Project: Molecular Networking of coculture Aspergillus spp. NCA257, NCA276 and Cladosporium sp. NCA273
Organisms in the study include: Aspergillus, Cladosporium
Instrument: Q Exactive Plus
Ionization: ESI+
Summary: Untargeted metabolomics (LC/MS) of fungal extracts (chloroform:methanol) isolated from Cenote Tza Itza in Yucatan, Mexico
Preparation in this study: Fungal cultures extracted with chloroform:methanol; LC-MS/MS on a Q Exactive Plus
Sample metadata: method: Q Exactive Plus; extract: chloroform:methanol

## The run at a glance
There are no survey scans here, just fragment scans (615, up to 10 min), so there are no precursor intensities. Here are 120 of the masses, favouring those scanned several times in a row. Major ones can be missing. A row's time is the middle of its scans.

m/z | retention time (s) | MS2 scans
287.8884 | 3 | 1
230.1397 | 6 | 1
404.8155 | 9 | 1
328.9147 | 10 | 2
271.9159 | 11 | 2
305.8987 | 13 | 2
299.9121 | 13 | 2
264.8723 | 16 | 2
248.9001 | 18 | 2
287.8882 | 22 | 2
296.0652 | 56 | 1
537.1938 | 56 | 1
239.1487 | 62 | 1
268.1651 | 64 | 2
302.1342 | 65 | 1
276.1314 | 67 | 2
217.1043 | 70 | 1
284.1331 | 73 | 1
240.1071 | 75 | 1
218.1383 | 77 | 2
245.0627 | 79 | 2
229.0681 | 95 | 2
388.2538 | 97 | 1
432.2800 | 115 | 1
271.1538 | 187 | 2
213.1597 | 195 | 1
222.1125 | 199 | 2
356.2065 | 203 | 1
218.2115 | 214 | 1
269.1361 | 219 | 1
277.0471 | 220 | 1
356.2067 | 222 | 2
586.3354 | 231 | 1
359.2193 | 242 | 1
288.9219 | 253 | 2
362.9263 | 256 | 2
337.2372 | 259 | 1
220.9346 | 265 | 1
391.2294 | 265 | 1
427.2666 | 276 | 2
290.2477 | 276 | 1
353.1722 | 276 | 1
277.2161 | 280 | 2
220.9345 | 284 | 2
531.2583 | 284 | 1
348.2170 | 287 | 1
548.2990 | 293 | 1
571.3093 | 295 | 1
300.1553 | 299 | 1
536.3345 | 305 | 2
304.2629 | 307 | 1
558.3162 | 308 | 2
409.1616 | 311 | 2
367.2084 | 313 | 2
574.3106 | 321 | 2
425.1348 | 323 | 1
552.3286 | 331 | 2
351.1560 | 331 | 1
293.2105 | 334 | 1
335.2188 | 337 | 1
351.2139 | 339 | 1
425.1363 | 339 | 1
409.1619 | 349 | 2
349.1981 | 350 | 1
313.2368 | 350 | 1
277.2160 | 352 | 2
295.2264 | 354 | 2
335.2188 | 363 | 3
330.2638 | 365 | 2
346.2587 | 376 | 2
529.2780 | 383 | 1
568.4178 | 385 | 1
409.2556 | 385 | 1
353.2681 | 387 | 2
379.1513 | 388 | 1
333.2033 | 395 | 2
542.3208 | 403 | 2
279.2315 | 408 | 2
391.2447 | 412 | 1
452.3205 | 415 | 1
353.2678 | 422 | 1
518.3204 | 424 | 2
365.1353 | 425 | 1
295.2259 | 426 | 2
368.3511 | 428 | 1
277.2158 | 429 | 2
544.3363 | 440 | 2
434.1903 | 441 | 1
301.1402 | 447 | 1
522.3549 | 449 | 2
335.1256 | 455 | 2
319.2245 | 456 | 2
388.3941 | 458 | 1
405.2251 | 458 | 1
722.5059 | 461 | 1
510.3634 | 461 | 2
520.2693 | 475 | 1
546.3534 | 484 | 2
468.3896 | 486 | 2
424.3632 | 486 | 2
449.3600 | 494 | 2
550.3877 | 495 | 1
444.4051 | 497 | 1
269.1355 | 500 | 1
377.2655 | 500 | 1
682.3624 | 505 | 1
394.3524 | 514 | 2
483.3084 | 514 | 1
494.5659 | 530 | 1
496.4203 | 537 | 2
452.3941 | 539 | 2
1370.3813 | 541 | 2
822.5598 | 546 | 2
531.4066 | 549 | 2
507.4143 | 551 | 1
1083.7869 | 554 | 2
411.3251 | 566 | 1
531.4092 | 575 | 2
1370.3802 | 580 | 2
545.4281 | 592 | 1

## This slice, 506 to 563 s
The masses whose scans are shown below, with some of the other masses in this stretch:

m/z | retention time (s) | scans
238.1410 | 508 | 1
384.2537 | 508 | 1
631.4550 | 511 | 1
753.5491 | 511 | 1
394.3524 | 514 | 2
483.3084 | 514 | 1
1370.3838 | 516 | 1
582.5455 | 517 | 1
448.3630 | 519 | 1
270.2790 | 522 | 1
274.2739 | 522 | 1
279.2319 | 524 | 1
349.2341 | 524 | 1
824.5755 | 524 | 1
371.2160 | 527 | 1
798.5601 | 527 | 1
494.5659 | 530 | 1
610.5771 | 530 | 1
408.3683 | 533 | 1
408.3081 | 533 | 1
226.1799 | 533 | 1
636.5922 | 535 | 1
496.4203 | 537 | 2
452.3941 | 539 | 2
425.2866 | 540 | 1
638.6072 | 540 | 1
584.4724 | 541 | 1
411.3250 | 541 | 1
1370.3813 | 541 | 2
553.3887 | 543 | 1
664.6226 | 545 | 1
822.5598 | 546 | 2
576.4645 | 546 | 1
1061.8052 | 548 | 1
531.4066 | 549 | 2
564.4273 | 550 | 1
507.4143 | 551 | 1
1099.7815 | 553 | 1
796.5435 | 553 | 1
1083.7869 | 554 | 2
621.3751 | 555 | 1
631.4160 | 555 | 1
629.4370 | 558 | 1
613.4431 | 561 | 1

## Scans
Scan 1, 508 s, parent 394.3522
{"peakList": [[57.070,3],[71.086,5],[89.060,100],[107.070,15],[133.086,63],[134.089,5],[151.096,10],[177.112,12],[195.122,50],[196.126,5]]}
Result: Likely formula C21H44O5 ([M+NH4]+, ion C21H48NO5+). Likely class: Organooxygen compounds.
Ranked candidates for C21H44O5 [M+NH4]+:
  0.13 2-[2-[2-(2-tridecoxyethoxy)ethoxy]ethoxy]ethanol, CCCCCCCCCCCCCOCCOCCOCCOCCO
  0.06 2-[2-[2-(2-tridecan-7-yloxyethoxy)ethoxy]ethoxy]ethanol, CCCCCCC(CCCCCC)OCCOCCOCCOCCO
  0.04 CCCCCCCCCCCC(C)OCCOCCOCCOCCO (in silico)
  0.77 something else
Annotated peaks:
  71.086 = C5H11+
  107.070 = C4H11O3+
  151.096 = C6H15O4+
  195.122 = C8H19O5+

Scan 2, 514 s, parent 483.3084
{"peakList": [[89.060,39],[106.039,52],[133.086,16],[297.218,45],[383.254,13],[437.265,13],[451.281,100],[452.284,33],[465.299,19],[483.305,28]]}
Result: Losses from the precursor: H2O to 465.299, CH4O to 451.281, C2H6O to 437.265. Small ions: 89.060 C4H9O2+. Possible markers: 89.060 (polyethylene glycol unit).

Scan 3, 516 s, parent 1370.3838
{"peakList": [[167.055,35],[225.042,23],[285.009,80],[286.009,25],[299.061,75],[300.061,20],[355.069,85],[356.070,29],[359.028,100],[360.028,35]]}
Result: Likely siloxane background ion.

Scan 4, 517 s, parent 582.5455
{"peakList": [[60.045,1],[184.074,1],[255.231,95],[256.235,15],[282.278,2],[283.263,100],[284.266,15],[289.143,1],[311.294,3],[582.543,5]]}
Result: Tentative composition C36H72NO4+.
Annotated peaks:
  255.231 = C16H31O2+
  283.263 = C18H35O2+
  582.543 = precursor

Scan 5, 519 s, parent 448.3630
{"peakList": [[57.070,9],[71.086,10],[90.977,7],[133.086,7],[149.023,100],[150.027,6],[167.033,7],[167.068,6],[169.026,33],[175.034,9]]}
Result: Small ions: 133.086 C6H13O3+, 71.086 C5H11+, 57.070 C4H9+.

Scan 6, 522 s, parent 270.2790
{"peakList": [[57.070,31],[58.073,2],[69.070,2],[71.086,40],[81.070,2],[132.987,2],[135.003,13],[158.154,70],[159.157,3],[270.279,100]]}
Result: Likely formula C17H35NO ([M+H]+, ion C17H36NO+).
Ranked candidates for C17H35NO [M+H]+:
  0.24 N,N-bis(2-ethylhexyl)formamide, CCCCC(CC)CN(C=O)CC(CC)CCCC
  0.06 N-octylnonanamide, CCCCCCCCNC(=O)CCCCCCCC
  0.04 N,N-dioctylformamide, CCCCCCCCN(C=O)CCCCCCCC
  0.66 something else
Annotated peaks:
  57.070 = C4H9+
  71.086 = C5H11+
  158.154 = C9H20NO+
  270.279 = precursor

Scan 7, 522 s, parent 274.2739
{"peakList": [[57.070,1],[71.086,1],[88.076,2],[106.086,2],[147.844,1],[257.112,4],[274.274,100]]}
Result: Composition C16H36NO2+; not identified further.
Annotated peaks:
  57.070 = C4H9+
  71.086 = C5H11+
  88.076 = C4H10NO+
  106.086 = C4H12NO2+
  274.274 = precursor

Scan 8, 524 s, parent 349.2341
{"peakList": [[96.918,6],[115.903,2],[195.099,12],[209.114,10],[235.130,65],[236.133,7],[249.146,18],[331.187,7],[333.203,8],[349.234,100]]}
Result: Tentative formulas, best first: C19H34NaO4+, score 0.11.

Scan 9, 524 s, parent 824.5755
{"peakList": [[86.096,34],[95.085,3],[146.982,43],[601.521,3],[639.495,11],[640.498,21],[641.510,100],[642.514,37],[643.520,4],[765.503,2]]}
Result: Probably PC 38:5;O, C46H82NO9P, as [M+H]+.
Annotated peaks:
  86.096 = C5H12N+
  640.498 = C41H69O3P+•

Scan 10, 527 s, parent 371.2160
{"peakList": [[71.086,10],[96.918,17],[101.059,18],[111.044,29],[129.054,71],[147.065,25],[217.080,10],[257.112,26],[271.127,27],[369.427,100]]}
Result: Small ions: 129.054 C6H9O3+, 71.086 C5H11+.

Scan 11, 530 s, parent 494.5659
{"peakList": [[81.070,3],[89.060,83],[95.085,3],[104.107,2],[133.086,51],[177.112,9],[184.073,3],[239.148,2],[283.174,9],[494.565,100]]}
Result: Small ions: 133.086 C6H13O3+, 89.060 C4H9O2+. Possible markers: 133.086 (polyethylene glycol unit), 89.060 (polyethylene glycol unit).

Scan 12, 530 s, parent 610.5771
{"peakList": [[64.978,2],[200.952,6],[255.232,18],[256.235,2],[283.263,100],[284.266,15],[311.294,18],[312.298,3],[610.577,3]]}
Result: Tentative composition C38H76NO4+.
Ranked candidates for C38H76NO4 [M]+:
  0.36 bis(2-hexadecanoyloxyethyl)-dimethylazanium, CCCCCCCCCCCCCCCC(=O)OCC[N+](C)(C)CCOC(=O)CCCCCCCCCCCCCCC
  0.64 something else
Annotated peaks:
  255.232 = C16H31O2+
  283.263 = C18H35O2+
  311.294 = C20H39O2+
  610.577 = precursor

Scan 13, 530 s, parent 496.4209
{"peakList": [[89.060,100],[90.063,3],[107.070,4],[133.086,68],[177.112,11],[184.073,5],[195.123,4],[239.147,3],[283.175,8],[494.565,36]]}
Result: Likely formula C26H54O7 ([M+NH4]+, ion C26H58NO7+).
Annotated peaks:
  283.175 = C12H27O7+

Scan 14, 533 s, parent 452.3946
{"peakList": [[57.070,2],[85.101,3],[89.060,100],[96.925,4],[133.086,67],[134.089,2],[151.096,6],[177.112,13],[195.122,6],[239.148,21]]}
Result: Likely CCCCCCCCCCCCCCOCCOCCOCCOCCOCCO or a close isomer (C24H50O6, [M+NH4]+). Likely class: Organooxygen compounds.
Annotated peaks:
  151.096 = C6H15O4+
  195.122 = C8H19O5+
  239.148 = C10H23O6+

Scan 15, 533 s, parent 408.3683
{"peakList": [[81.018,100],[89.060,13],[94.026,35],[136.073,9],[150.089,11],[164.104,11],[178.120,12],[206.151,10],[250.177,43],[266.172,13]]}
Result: Tentatively 2-[2-[2-(2-tetradecoxyethoxy)ethoxy]ethoxy]ethanol, CCCCCCCCCCCCCCOCCOCCOCCOCCO or a related isomer (C22H46O5, [M+NH4]+).
Ranked candidates for C22H46O5 [M+NH4]+:
  0.41 2-[2-[2-(2-tetradecoxyethoxy)ethoxy]ethoxy]ethanol, CCCCCCCCCCCCCCOCCOCCOCCOCCO
  0.59 something else

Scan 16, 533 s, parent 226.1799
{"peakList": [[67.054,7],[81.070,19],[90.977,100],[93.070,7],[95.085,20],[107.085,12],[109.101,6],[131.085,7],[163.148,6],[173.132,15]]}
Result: Tentative composition C13H24NO2+. Some main peaks are unassigned, so the spectrum may be mixed.

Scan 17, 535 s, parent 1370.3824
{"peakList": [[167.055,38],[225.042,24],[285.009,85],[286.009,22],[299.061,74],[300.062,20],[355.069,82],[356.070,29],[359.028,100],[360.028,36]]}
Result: Likely siloxane background ion.

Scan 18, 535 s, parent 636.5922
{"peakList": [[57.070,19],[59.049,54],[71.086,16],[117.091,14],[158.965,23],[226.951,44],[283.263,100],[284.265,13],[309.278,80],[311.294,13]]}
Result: Tentative formulas, best first: C40H78NO4+, score 0.57. Under C40H78NO4+: fragment formulas: 311.294 C20H39O2+, 309.278 C20H37O2+, 283.263 C18H35O2+, 117.091 C6H13O2+, 71.086 C5H11+, 59.049 C3H7O+, 57.070 C4H9+.

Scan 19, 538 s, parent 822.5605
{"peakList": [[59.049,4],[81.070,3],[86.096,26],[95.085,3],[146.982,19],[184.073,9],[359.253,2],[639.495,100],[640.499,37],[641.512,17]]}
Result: Probably PC 36:3;O, C44H82NO9P, as [M+Na]+.
Annotated peaks:
  86.096 = C5H12N+
  146.982 = C2H5NaO4P+

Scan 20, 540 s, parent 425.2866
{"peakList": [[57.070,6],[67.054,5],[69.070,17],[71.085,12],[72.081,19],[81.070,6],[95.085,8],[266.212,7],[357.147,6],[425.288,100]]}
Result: Small ions: 95.085 C7H11+, 81.070 C6H9+, 72.081 C4H10N+, 71.085 C5H11+, 69.070 C5H9+, 67.054 C5H7+, 57.070 C4H9+.

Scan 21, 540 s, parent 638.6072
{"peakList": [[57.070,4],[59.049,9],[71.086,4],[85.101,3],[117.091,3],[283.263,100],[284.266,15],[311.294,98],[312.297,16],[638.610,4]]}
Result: Composition C40H80NO4+; not identified further.
Annotated peaks:
  59.049 = C3H7O+
  71.086 = C5H11+
  283.263 = C18H35O2+
  311.294 = C20H39O2+
  638.610 = precursor

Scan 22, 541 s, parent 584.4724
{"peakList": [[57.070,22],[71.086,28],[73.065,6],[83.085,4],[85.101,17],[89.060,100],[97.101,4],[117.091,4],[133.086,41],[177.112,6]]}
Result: Tentatively CCCCCCCCCCCCCCOCCOCCOCCOCCOCCOCCOCCOCCO or a related isomer (C30H62O9, [M+NH4]+). Likely class: Organooxygen compounds.
Annotated peaks:
  57.070 = C4H9+
  71.086 = C5H11+
  73.065 = C4H9O+
  83.085 = C6H11+
  85.101 = C6H13+
  89.060 = C4H9O2+
  117.091 = C6H13O2+
  133.086 = C6H13O3+
  177.112 = C8H17O4+

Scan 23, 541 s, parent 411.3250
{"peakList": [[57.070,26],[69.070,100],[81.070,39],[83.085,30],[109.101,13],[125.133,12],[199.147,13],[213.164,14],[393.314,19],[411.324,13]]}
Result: Composition C28H43O2+; not identified further. Likely class: Steroids and steroid derivatives.
Annotated peaks:
  57.070 = C4H9+
  69.070 = C5H9+
  81.070 = C6H9+
  83.085 = C6H11+
  109.101 = C8H13+
  125.133 = C9H17+
  199.147 = C15H19+
  213.164 = C16H21+
  393.314 = C28H41O+
  411.324 = precursor

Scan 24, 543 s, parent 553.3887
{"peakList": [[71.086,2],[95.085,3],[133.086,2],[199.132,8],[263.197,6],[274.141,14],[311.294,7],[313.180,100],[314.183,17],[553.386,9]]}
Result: Tentative composition C30H58NaO5S+.
Ranked candidates for C30H58O5S [M+Na]+:
  0.37 Didodecyl 3,3'-sulphinylbispropionate, CCCCCCCCCCCCOC(=O)CC[S+]([O-])CCC(=O)OCCCCCCCCCCCC
  0.63 something else
Annotated peaks:
  199.132 = C11H19O3+
  263.197 = C15H28NaO2+
  311.294 = C20H39O2+
  313.180 = C15H30NaO3S+
  553.386 = precursor

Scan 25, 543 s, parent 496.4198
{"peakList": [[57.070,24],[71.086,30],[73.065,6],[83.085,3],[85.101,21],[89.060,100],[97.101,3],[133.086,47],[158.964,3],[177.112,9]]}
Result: Tentatively 3,6,9,12,15,18-Hexaoxadotriacontan-1-ol, CCCCCCCCCCCCCCOCCOCCOCCOCCOCCOCCO or a related isomer (C26H54O7, [M+NH4]+). Likely class: Organooxygen compounds.
Annotated peaks:
  57.070 = C4H9+
  71.086 = C5H11+
  73.065 = C4H9O+
  85.101 = C6H13+

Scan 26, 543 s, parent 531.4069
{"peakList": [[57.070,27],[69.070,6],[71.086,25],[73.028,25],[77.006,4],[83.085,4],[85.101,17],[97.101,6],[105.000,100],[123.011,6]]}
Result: Likely CCCCCCCCCCCCOC(=O)CCSCCC(=O)OCCCCCCC(O)CCCCC or a close isomer (C30H58O5S, [M+H]+). Likely class: Carboxylic acids and derivatives.
Annotated peaks:
  57.070 = C4H9+
  69.070 = C5H9+
  71.086 = C5H11+
  73.028 = C3H5O2+
  85.101 = C6H13+
  97.101 = C7H13+
  105.000 = C3H5O2S+
  123.011 = C3H7O3S+

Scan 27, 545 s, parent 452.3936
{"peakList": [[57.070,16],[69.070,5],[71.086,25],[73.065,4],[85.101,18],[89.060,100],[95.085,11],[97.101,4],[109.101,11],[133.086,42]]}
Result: Tentatively CCCCCCCCCCCCCCOCCOCCOCCOCCOCCO or a related isomer (C24H50O6, [M+NH4]+). Likely class: Organooxygen compounds.
Annotated peaks:
  57.070 = C4H9+
  69.070 = C5H9+
  71.086 = C5H11+
  85.101 = C6H13+
  95.085 = C7H11+
  109.101 = C8H13+

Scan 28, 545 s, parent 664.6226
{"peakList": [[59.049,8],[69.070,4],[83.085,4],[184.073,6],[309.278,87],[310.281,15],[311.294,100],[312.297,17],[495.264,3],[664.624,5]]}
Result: Tentative formulas, best first: C42H82NO4+, score 0.83. Under C42H82NO4+: fragment formulas: 311.294 C20H39O2+, 309.278 C20H37O2+, 59.049 C3H7O+.

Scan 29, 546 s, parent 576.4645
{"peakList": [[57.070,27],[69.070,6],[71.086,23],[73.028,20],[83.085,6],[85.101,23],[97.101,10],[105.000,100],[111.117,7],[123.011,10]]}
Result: Likely formula C32H62O5S ([M+NH4]+, ion C32H66NO5S+). Likely class: Carboxylic acids and derivatives.
Ranked candidates for C32H62O5S [M+NH4]+:
  0.20 CCCCCCCCCCCCCCOC(=O)CCS(=O)CCC(=O)OCCCCCCCCCCCC (in silico)
  0.80 something else
Annotated peaks:
  57.070 = C4H9+
  69.070 = C5H9+
  71.086 = C5H11+
  73.028 = C3H5O2+
  83.085 = C6H11+
  85.101 = C6H13+
  97.101 = C7H13+
  105.000 = C3H5O2S+
  111.117 = C8H15+
  123.011 = C3H7O3S+

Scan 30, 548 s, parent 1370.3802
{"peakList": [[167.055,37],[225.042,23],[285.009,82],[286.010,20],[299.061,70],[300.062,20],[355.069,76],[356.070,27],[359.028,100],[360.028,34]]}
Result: Likely siloxane background ion.

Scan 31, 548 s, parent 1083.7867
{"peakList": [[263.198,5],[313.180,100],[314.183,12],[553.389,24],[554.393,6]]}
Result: Likely CCCCCCCCCCCCOC(=O)CCSCCC(=O)OCCCCCCC(O)CCCCC or a close isomer (C30H58O5S, [2M+Na]+). Likely class: Carboxylic acids and derivatives. Another ion of the same compound would help confirm this.
Annotated peaks:
  263.198 = C15H28NaO2+

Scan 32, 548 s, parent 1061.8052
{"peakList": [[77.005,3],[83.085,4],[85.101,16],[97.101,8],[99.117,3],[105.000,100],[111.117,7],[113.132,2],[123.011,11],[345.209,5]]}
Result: Appears at about the same time as scan 26, and the two masses fit one molecule, C30H58O5S, as [M+H]+ there and [2M+H]+ here. The ion is then C60H117O10S2+.
Annotated peaks:
  83.085 = C6H11+
  85.101 = C6H13+
  97.101 = C7H13+
  105.000 = C3H5O2S+
  111.117 = C8H15+
  123.011 = C3H7O3S+
  345.209 = C18H33O4S+

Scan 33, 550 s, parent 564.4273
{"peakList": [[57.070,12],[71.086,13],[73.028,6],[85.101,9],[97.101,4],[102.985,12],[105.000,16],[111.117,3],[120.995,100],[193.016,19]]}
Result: Likely formula C30H58O6S ([M+NH4]+, ion C30H62NO6S+).
Ranked candidates for C30H58O6S [M+NH4]+:
  0.17 Propanoic acid, 3,3'-sulfonylbis-, didodecyl ester, CCCCCCCCCCCCOC(=O)CCS(=O)(=O)CCC(=O)OCCCCCCCCCCCC
  0.03 CCCCCCCCCCC(C)OC(=O)CCS(=O)(=O)CCC(=O)OC(C)CCCCCCCCCC (in silico)
  0.80 something else
Annotated peaks:
  57.070 = C4H9+
  71.086 = C5H11+
  73.028 = C3H5O2+
  85.101 = C6H13+
  97.101 = C7H13+
  102.985 = C3H3O2S+
  105.000 = C3H5O2S+
  120.995 = C3H5O3S+
  193.016 = C6H9O5S+

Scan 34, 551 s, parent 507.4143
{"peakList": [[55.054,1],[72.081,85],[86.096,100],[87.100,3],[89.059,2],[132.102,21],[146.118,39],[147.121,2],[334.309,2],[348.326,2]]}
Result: Tentative composition C30H55N2O4+.
Annotated peaks:
  72.081 = C4H10N+
  86.096 = C5H12N+
  132.102 = C6H14NO2+
  146.118 = C7H16NO2+

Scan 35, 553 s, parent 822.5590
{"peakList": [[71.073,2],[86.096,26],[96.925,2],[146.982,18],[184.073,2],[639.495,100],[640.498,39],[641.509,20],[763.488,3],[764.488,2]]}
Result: Probably PC 36:3;O, C44H82NO9P, as [M+Na]+.
Annotated peaks:
  86.096 = C5H12N+
  146.982 = C2H5NaO4P+

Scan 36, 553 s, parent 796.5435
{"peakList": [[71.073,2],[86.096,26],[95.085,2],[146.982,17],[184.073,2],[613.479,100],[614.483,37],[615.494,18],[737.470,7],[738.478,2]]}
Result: Probably PC 34:2;O, C42H80NO9P, as [M+Na]+.
Annotated peaks:
  86.096 = C5H12N+
  146.982 = C2H5NaO4P+
  615.494 = C37H68NaO5+
  737.470 = C39H71NaO9P+

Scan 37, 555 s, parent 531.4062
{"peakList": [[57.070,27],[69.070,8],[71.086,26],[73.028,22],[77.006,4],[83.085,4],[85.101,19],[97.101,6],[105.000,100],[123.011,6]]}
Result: Likely CCCCCCCCCCCCOC(=O)CCSCCC(=O)OCCCCCCC(O)CCCCC or a close isomer (C30H58O5S, [M+H]+).
Annotated peaks:
  57.070 = C4H9+
  69.070 = C5H9+
  71.086 = C5H11+
  73.028 = C3H5O2+
  77.006 = C2H5OS+
  83.085 = C6H11+
  85.101 = C6H13+
  97.101 = C7H13+
  105.000 = C3H5O2S+
  123.011 = C3H7O3S+

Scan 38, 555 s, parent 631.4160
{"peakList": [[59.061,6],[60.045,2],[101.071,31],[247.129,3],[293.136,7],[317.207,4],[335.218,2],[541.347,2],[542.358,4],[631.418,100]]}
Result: Small ions: 101.071 C4H9N2O+, 60.045 C2H6NO+, 59.061 C2H7N2+.

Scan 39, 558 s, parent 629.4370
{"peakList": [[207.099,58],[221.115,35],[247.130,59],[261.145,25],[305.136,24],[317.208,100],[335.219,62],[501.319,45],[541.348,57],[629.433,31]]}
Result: Unassigned.

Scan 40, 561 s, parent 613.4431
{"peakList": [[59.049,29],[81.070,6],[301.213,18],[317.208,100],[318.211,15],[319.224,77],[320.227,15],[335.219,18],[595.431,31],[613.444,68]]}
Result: Losses from the precursor: H2O to 595.431. Small ions: 81.070 C6H9+, 59.049 C3H7O+.

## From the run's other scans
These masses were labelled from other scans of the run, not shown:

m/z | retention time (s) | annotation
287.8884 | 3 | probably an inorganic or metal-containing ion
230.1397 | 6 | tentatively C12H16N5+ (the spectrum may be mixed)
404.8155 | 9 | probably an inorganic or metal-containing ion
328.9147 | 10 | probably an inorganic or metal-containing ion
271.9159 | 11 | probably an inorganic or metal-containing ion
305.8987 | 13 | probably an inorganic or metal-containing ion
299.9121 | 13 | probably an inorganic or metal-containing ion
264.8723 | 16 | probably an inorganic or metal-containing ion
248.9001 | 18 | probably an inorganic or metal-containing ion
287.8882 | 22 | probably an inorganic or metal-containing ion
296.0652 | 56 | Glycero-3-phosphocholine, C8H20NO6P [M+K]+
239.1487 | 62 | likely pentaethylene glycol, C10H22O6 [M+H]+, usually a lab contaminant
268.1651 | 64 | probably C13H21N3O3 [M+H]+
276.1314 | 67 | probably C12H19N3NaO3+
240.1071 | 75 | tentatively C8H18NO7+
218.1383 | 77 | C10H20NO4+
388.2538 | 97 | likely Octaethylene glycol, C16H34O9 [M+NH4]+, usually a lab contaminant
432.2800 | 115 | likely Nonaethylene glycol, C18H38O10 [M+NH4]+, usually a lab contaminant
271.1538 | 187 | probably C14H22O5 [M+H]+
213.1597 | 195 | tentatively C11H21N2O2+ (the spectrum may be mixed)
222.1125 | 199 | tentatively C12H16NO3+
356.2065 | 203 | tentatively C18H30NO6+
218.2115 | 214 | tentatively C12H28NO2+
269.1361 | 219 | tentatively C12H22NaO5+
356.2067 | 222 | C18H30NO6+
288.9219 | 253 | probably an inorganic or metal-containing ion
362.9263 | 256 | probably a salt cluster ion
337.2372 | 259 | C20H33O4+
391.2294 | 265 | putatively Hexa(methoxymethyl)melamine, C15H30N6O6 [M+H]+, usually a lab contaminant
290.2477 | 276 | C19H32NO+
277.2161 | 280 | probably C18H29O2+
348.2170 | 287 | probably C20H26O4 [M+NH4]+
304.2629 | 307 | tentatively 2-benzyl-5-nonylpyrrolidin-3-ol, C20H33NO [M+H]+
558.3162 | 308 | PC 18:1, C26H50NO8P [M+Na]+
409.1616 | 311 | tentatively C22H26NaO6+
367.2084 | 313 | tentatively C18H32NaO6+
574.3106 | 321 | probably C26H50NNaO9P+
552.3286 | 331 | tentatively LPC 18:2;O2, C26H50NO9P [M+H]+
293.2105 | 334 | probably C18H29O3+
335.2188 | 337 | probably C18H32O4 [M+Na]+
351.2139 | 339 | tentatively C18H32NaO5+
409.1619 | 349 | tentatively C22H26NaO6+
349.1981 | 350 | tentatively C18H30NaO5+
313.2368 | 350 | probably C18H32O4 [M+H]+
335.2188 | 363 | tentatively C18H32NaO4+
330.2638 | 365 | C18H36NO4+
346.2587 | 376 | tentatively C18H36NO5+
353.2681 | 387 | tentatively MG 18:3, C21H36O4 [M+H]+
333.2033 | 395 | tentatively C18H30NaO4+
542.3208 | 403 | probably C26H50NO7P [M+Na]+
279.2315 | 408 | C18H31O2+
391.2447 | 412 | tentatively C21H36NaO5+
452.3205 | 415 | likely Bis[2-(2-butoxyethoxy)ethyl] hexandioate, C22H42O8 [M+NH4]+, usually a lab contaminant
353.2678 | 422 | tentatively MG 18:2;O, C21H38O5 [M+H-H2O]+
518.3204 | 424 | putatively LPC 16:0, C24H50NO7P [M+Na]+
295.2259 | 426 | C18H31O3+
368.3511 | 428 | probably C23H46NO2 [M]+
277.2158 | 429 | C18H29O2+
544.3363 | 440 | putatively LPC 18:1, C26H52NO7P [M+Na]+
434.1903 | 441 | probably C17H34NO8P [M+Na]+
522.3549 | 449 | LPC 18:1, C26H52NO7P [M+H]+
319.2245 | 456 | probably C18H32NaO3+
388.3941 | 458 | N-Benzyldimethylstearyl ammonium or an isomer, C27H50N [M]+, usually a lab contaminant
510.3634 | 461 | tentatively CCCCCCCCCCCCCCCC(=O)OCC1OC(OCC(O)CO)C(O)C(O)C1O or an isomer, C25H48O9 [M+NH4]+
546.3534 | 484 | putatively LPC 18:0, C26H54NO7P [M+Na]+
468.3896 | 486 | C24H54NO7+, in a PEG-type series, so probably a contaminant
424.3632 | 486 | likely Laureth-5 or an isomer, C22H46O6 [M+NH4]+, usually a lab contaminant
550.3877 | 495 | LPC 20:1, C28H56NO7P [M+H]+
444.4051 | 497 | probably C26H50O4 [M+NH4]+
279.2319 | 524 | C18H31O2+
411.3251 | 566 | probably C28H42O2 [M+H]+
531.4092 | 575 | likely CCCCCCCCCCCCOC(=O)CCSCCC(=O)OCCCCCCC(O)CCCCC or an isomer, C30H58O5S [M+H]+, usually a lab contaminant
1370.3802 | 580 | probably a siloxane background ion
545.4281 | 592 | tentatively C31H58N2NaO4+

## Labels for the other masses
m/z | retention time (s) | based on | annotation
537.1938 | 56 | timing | probably [2M+Na]+ of the molecule that gives 296.0652 (Glycero-3-phosphocholine)
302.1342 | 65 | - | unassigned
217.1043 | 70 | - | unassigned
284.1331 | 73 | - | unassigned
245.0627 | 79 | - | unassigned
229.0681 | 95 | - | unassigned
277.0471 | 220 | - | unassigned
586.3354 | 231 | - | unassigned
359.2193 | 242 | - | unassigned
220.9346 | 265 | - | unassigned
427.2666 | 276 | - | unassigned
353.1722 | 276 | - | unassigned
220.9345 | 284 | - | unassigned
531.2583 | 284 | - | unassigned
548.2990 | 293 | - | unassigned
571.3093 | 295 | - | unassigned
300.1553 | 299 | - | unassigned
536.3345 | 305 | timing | probably [M+H]+ of the molecule that gives 558.3162 (PC 18:1)
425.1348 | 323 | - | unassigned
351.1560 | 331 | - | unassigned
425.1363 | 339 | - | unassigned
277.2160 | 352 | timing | probably [M+H-2H2O]+ of the molecule that gives 313.2368 (C18H32O4)
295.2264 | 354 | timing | probably [M+H-H2O]+ of the molecule that gives 313.2368 (C18H32O4)
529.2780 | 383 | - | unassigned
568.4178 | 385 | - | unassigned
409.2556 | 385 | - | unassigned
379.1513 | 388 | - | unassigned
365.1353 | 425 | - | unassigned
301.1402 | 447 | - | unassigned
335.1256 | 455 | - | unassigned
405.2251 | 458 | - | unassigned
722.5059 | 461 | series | probably a PEG-type polymer or detergent, in a series 44.026 Da apart in neutral mass
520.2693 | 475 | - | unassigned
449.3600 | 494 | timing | probably [M+Na]+ of the molecule that gives 444.4051 (C26H50O4)
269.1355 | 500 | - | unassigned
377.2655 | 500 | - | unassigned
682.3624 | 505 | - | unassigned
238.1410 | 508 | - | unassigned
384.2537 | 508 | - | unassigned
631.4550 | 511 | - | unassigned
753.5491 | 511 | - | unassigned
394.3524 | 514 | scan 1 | probably C21H44O5 [M+NH4]+
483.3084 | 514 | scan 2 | unassigned
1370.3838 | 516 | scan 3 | probably a siloxane background ion
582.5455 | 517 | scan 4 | tentatively C36H72NO4+
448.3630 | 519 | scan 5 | unassigned
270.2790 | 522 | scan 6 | probably C17H35NO [M+H]+
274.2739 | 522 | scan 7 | C16H36NO2+
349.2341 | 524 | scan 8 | unassigned
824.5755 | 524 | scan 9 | likely PC 38:5;O, C46H82NO9P [M+H]+
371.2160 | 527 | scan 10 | unassigned
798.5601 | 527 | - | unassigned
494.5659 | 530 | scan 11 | unassigned
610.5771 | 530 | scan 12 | tentatively C38H76NO4+
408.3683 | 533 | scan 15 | tentatively 2-[2-[2-(2-tetradecoxyethoxy)ethoxy]ethoxy]ethanol or an isomer, C22H46O5 [M+NH4]+, usually a lab contaminant
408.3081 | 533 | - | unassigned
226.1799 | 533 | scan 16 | tentatively C13H24NO2+ (the spectrum may be mixed)
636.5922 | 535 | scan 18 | unassigned
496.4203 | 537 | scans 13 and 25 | tentatively 3,6,9,12,15,18-Hexaoxadotriacontan-1-ol or an isomer, C26H54O7 [M+NH4]+, usually a lab contaminant
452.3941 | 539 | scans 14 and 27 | likely CCCCCCCCCCCCCCOCCOCCOCCOCCOCCO or an isomer, C24H50O6 [M+NH4]+, usually a lab contaminant
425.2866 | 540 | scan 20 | unassigned
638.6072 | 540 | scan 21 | C40H80NO4+
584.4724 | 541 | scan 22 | tentatively CCCCCCCCCCCCCCOCCOCCOCCOCCOCCOCCOCCOCCO or an isomer, C30H62O9 [M+NH4]+, usually a lab contaminant
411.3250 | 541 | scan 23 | C28H43O2+
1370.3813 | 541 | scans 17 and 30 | probably a siloxane background ion
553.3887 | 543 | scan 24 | tentatively C30H58NaO5S+
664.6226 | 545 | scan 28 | unassigned
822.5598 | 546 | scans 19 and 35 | likely PC 36:3;O, C44H82NO9P [M+Na]+
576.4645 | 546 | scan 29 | probably C32H62O5S [M+NH4]+
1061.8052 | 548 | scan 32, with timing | probably [2M+H]+ of the molecule that gives 531.4066 (likely CCCCCCCCCCCCOC(=O)CCSCCC(=O)OCCCCCCC(O)CCCCC or an isomer), usually a lab contaminant
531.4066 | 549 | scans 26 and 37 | likely CCCCCCCCCCCCOC(=O)CCSCCC(=O)OCCCCCCC(O)CCCCC or an isomer, C30H58O5S [M+H]+, usually a lab contaminant
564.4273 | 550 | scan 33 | probably C30H58O6S [M+NH4]+
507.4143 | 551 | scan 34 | tentatively C30H55N2O4+
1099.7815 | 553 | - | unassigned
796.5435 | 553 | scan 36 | likely PC 34:2;O, C42H80NO9P [M+Na]+
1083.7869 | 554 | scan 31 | likely CCCCCCCCCCCCOC(=O)CCSCCC(=O)OCCCCCCC(O)CCCCC or an isomer, C30H58O5S [2M+Na]+, usually a lab contaminant
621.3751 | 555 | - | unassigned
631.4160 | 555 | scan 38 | unassigned
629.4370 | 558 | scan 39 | unassigned
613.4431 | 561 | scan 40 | unassigned

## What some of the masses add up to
- At 56 s, 2 masses probably come from one molecule, Glycero-3-phosphocholine (C8H20NO6P): 296.0652 [M+K]+ and 537.1938 [2M+Na]+.
- At 308 s, 2 masses probably come from one molecule, PC 18:1 (C26H50NO8P): 558.3162 [M+Na]+ and 536.3345 [M+H]+.
- At 350 s, 3 masses probably come from one molecule, C18H32O4: 313.2368 [M+H]+, 295.2264 [M+H-H2O]+ and 277.2160 [M+H-2H2O]+.
- At 497 s, 2 masses probably come from one molecule, C26H50O4: 444.4051 [M+NH4]+ and 449.3600 [M+Na]+.
- At 549 s, 2 masses probably come from one molecule, likely CCCCCCCCCCCCOC(=O)CCSCCC(=O)OCCCCCCC(O)CCCCC or an isomer (C30H58O5S), usually a lab contaminant: 531.4066 [M+H]+ and 1061.8052 [2M+H]+.